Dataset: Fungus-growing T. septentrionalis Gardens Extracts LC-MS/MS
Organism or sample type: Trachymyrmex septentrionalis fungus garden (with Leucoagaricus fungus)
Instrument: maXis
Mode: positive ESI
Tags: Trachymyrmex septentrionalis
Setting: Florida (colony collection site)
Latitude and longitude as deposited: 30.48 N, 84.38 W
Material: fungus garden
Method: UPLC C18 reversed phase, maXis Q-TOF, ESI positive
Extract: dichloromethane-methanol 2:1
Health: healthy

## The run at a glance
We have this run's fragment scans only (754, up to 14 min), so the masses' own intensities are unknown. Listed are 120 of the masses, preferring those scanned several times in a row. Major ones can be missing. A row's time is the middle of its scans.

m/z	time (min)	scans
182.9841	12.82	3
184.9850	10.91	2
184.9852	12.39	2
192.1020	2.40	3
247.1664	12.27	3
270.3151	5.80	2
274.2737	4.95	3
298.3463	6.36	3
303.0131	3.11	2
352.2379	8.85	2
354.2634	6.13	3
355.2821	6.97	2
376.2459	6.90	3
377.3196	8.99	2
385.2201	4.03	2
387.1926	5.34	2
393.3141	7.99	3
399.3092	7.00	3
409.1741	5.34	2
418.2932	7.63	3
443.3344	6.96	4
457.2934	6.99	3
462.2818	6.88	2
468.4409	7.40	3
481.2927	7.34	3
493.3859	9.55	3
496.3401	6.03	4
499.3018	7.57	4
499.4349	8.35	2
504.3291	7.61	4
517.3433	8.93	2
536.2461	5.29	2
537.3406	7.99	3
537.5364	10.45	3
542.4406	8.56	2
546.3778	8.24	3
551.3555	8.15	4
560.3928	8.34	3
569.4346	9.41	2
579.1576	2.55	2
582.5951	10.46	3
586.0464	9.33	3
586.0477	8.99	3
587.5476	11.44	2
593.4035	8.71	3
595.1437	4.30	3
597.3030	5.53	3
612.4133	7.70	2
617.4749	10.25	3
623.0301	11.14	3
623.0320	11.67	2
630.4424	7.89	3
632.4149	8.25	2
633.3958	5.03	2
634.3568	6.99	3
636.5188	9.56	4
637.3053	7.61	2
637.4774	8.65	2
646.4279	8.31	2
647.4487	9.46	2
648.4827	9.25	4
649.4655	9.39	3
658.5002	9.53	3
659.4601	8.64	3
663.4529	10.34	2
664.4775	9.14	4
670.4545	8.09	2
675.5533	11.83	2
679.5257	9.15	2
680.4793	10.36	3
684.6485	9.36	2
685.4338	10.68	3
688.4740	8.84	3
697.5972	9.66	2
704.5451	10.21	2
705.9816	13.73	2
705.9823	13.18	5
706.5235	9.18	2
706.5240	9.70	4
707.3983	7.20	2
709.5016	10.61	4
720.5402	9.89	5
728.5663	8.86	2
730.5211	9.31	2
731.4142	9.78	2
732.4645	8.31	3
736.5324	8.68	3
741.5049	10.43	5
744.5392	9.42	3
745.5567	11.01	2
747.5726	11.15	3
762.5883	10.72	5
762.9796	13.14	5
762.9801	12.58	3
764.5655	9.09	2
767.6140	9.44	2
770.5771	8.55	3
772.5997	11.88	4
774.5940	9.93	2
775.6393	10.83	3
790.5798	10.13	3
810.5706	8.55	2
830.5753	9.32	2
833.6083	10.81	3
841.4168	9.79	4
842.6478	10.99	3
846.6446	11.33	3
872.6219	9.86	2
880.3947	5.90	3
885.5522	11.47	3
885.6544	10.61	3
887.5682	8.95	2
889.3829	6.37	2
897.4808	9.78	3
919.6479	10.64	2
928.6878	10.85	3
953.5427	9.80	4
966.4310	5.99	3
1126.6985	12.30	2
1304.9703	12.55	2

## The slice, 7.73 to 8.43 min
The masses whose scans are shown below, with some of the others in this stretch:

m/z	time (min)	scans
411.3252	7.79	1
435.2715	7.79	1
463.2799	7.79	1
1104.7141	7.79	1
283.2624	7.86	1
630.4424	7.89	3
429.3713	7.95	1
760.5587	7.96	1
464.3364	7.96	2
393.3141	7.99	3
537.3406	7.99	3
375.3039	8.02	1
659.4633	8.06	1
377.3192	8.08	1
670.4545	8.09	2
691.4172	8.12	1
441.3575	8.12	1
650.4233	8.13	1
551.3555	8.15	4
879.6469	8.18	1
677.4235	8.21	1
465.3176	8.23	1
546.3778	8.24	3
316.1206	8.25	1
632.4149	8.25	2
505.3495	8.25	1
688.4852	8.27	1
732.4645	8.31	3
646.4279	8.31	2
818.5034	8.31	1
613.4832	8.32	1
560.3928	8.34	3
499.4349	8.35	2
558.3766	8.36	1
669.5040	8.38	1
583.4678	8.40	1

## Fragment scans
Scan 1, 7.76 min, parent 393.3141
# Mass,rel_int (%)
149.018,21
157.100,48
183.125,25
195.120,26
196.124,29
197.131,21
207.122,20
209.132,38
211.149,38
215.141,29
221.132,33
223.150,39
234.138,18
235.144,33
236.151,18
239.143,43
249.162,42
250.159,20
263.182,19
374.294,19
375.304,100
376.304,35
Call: Best ion formula, uncertain: C28H41O+.

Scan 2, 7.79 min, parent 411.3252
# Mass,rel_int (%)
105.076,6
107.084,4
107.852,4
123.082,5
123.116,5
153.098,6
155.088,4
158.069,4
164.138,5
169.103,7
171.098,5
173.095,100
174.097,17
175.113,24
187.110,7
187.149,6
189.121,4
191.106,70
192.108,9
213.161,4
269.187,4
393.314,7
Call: Ion C28H43O2+, likely [M+H]+ of C28H42O2; structure open. Confidence 0.92. Likely class: Steroids and steroid derivatives.
Chance of each structure: C=C(CCC(C)C1CCC2C3=C(CCC21C)C1(C)CCC(O)CC1=CC3=O)C(C)C as [M+H]+ (in silico), p=0.18; Ergosterol peroxide, CC(C)C(C)C=CC(C)C1CCC2C1(C)CCC1C23C=CC2(CC(O)CCC12C)OO3 as [M+H-H2O]+, p=0.13; not listed, p=0.69
Annotated peaks: 393.314 C28H41O+ (loss of H2O); 191.106 C12H15O2+; 187.149 C14H19+; 175.113 C12H15O+; 173.095 C12H13O+; 169.103 C13H13+; 123.116 C9H15+

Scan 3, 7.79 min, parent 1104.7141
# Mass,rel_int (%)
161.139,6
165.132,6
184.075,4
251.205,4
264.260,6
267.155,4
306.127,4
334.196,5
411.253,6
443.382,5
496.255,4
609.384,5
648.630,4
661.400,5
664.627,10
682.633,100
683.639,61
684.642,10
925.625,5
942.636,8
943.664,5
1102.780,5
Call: Ion C54H107NO19P+, likely [M+H]+ of C54H106NO19P; structure open. Confidence 0.74.
Chance of each structure for C54H106NO19P [M+H]+: MIPC-D (C24), CCCCCCCCCCCCCCCCCCCCCC(O)C(O)C(=O)NC(COP(=O)(O)OC1C(O)C(O)C(O)C(O)C1OC1OC(CO)C(O)C(O)C1O)C(O)C(O)CCCCCCCCCCCCCC, p=0.38; not listed, p=0.62
Annotated peaks: 682.633 C42H84NO5+; 664.627 C42H82NO4+; 661.400 C30H61O15+; 648.630 C42H82NO3+; 609.384 C30H57O12+

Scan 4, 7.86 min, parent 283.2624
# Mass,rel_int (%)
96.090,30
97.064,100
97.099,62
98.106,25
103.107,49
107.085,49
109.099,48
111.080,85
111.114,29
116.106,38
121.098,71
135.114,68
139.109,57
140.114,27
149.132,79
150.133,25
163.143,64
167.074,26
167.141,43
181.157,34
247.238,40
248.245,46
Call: Composition C18H35O2+; not identified further. Much of the strong signal is not assigned to this ion.

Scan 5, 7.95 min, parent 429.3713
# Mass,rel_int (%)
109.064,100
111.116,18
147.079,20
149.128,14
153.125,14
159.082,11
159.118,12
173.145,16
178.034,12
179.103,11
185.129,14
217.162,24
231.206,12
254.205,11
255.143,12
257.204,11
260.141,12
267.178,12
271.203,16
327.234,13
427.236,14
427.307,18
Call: Best ion formula, uncertain: C29H49O2+. Much of the strong signal is not assigned to this ion.

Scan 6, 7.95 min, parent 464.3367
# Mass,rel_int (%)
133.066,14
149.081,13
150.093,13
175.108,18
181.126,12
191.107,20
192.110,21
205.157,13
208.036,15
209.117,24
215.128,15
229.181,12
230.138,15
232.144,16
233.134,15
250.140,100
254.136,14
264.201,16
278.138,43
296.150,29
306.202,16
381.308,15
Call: Best ion formula, uncertain: C27H46NO5+. A better scan would help confirm this. Much of the strong signal is not assigned to this ion.

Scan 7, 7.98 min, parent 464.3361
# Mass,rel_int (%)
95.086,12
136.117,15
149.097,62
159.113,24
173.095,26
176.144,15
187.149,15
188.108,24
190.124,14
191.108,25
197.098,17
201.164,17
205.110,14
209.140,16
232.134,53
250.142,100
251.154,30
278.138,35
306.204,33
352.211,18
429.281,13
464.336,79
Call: Best ion formula, uncertain: C27H46NO5+. Confidence 0.57.
Annotated peaks: 464.336 precursor; 352.211 C19H30NO5+; 278.138 C15H20NO4+; 251.154 C14H21NO3+•; 232.134 C14H18NO2+; 209.140 C9H21O5+; 205.110 C12H15NO2+•; 201.164 C15H21+; 191.108 C12H15O2+; 188.108 C12H14NO+; 187.149 C14H19+; 176.144 C12H18N+; 173.095 C12H13O+; 149.097 C10H13O+; 95.086 C7H11+

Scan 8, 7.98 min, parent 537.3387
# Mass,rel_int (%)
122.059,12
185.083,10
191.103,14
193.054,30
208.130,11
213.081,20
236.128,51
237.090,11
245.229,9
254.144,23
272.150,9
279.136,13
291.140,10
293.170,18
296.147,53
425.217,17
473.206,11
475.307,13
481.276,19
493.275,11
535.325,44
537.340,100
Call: Losses from the precursor: C4H8 to 481.276.

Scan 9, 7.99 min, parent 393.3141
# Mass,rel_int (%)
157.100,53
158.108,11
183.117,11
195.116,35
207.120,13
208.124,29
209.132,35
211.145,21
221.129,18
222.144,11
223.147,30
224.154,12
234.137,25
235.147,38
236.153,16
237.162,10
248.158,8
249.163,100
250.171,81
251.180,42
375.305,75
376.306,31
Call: Best ion formula, uncertain: C28H41O+. Confidence 0.86.
Annotated peaks: 375.305 C28H39+ (loss of H2O); 251.180 C19H23+; 250.171 C19H22+•; 249.163 C19H21+; 237.162 C18H21+; 235.147 C18H19+; 223.147 C17H19+; 209.132 C16H17+; 208.124 C16H16+•; 195.116 C15H15+; 183.117 C14H15+; 158.108 C12H14+•

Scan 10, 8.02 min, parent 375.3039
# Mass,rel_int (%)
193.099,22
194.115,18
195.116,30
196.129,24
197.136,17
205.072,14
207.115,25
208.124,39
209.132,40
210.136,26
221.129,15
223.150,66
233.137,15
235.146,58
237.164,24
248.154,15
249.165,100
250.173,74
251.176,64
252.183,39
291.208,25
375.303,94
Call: Best ion formula, uncertain: C28H39+. A better scan would help confirm this.

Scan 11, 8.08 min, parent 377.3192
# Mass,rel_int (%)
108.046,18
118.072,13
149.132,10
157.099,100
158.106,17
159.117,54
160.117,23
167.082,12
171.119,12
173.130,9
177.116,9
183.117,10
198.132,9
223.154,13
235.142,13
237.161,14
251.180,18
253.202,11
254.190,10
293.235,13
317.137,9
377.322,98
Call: Best ion formula, uncertain: C28H41+. This ion alone may not settle the call. Much of the strong signal is not assigned to this ion.

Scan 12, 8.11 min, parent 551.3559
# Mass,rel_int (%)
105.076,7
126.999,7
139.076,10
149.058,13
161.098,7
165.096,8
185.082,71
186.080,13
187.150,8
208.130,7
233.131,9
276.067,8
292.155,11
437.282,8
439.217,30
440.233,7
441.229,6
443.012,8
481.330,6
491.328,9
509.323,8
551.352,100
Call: Best ion formula, uncertain: C29H52NaO8+. A better scan would help confirm this.

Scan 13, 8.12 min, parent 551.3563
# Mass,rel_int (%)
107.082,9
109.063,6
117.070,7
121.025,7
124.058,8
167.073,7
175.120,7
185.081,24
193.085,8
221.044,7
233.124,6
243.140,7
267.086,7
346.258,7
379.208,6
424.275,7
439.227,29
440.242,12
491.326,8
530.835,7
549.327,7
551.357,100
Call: Best ion formula, uncertain: C29H52NaO8+. A better scan would help confirm this.

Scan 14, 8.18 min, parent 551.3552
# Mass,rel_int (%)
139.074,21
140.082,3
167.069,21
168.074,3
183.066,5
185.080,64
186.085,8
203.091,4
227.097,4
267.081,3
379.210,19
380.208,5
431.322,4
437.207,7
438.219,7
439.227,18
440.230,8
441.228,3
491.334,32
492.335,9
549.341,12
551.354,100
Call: Ion C29H52NaO8+, likely [M+Na]+ of C29H52O8; structure open. Confidence 0.83.
Annotated peaks: 551.354 precursor; 491.334 C27H48NaO6+ (loss of C2H4O2); 379.210 C19H32NaO6+; 203.091 C9H15O5+; 185.080 C9H13O4+; 183.066 C9H11O4+; 139.074 C6H12NaO2+

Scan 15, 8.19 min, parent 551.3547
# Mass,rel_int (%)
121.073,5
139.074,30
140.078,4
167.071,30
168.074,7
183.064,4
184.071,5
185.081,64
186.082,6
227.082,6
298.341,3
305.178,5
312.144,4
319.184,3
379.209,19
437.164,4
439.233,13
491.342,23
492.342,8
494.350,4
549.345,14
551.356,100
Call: Ion C29H52NaO8+, likely [M+Na]+ of C29H52O8; structure open. Confidence 0.81.
Annotated peaks: 551.356 precursor; 439.233 C21H36NaO8+; 379.209 C19H32NaO6+; 185.081 C9H13O4+; 183.064 C9H11O4+; 167.071 C9H11O3+

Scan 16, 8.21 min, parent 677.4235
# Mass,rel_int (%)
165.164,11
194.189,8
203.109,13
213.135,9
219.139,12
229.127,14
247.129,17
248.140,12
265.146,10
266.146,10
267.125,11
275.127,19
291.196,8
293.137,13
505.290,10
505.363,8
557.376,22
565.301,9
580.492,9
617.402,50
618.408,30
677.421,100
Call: Losses from the precursor: C2H4O2 to 617.402. By mass alone: 165.164 C12H21+.

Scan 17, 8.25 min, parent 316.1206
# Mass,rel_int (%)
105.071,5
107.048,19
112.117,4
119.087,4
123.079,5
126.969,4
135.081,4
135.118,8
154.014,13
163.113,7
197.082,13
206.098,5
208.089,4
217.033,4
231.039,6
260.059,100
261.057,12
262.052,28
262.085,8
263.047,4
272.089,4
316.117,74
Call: Losses from the precursor: C4H8 to 260.059. By mass alone: 154.014 C6H4NO4+. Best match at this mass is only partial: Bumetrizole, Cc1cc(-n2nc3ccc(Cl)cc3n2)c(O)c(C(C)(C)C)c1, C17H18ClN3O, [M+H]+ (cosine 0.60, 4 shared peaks).

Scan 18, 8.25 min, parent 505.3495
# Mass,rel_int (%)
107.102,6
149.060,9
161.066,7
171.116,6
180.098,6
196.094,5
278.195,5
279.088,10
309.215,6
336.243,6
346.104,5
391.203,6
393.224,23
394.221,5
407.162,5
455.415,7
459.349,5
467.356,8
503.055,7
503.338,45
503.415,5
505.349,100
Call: Tentative formulas, best first: C30H49O6+, score 0.12.

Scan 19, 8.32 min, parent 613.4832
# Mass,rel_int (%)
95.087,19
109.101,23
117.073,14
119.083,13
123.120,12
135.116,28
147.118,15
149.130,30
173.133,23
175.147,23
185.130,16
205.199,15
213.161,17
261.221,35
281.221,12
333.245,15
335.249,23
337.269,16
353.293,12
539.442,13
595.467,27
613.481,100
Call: Best ion formula, uncertain: C39H65O5+.

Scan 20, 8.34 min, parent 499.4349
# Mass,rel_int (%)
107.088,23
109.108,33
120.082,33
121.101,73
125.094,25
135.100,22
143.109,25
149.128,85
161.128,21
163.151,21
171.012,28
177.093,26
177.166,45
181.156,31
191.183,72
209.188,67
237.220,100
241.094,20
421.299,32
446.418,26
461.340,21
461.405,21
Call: By mass alone: 135.100 C6H15O3+, 121.101 C9H13+.

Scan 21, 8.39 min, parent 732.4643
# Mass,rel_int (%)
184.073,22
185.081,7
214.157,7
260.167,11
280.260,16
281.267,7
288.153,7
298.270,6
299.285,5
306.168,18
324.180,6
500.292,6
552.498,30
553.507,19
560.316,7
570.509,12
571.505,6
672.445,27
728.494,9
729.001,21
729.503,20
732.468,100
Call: Losses from the precursor: C2H4O2 to 672.445.

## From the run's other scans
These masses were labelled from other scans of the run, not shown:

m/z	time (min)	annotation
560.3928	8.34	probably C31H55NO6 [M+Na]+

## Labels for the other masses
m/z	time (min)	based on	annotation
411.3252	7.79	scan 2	probably C28H42O2 [M+H]+
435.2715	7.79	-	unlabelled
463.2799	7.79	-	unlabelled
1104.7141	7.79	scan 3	probably C54H106NO19P [M+H]+
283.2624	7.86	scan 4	probably C18H35O2+ (the spectrum may be mixed)
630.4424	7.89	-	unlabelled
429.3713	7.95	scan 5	tentatively C29H49O2+ (the spectrum may be mixed)
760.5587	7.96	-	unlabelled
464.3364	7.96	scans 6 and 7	tentatively C27H46NO5+ (the spectrum may be mixed)
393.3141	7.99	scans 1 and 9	tentatively C28H41O+
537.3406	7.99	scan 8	unlabelled
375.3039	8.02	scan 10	tentatively C28H39+
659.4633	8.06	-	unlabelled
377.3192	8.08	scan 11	tentatively C28H41+ (the spectrum may be mixed)
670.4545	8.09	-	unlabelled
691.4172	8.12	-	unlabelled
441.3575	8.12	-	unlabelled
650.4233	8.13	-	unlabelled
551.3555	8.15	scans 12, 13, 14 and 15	probably C29H52O8 [M+Na]+
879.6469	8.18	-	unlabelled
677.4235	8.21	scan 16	unlabelled
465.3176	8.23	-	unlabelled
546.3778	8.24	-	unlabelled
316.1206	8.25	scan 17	unlabelled
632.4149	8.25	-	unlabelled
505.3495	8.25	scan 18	unlabelled
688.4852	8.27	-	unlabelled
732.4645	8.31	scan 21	unlabelled
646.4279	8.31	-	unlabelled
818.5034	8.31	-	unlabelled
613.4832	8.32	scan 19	tentatively C39H65O5+
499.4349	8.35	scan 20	unlabelled
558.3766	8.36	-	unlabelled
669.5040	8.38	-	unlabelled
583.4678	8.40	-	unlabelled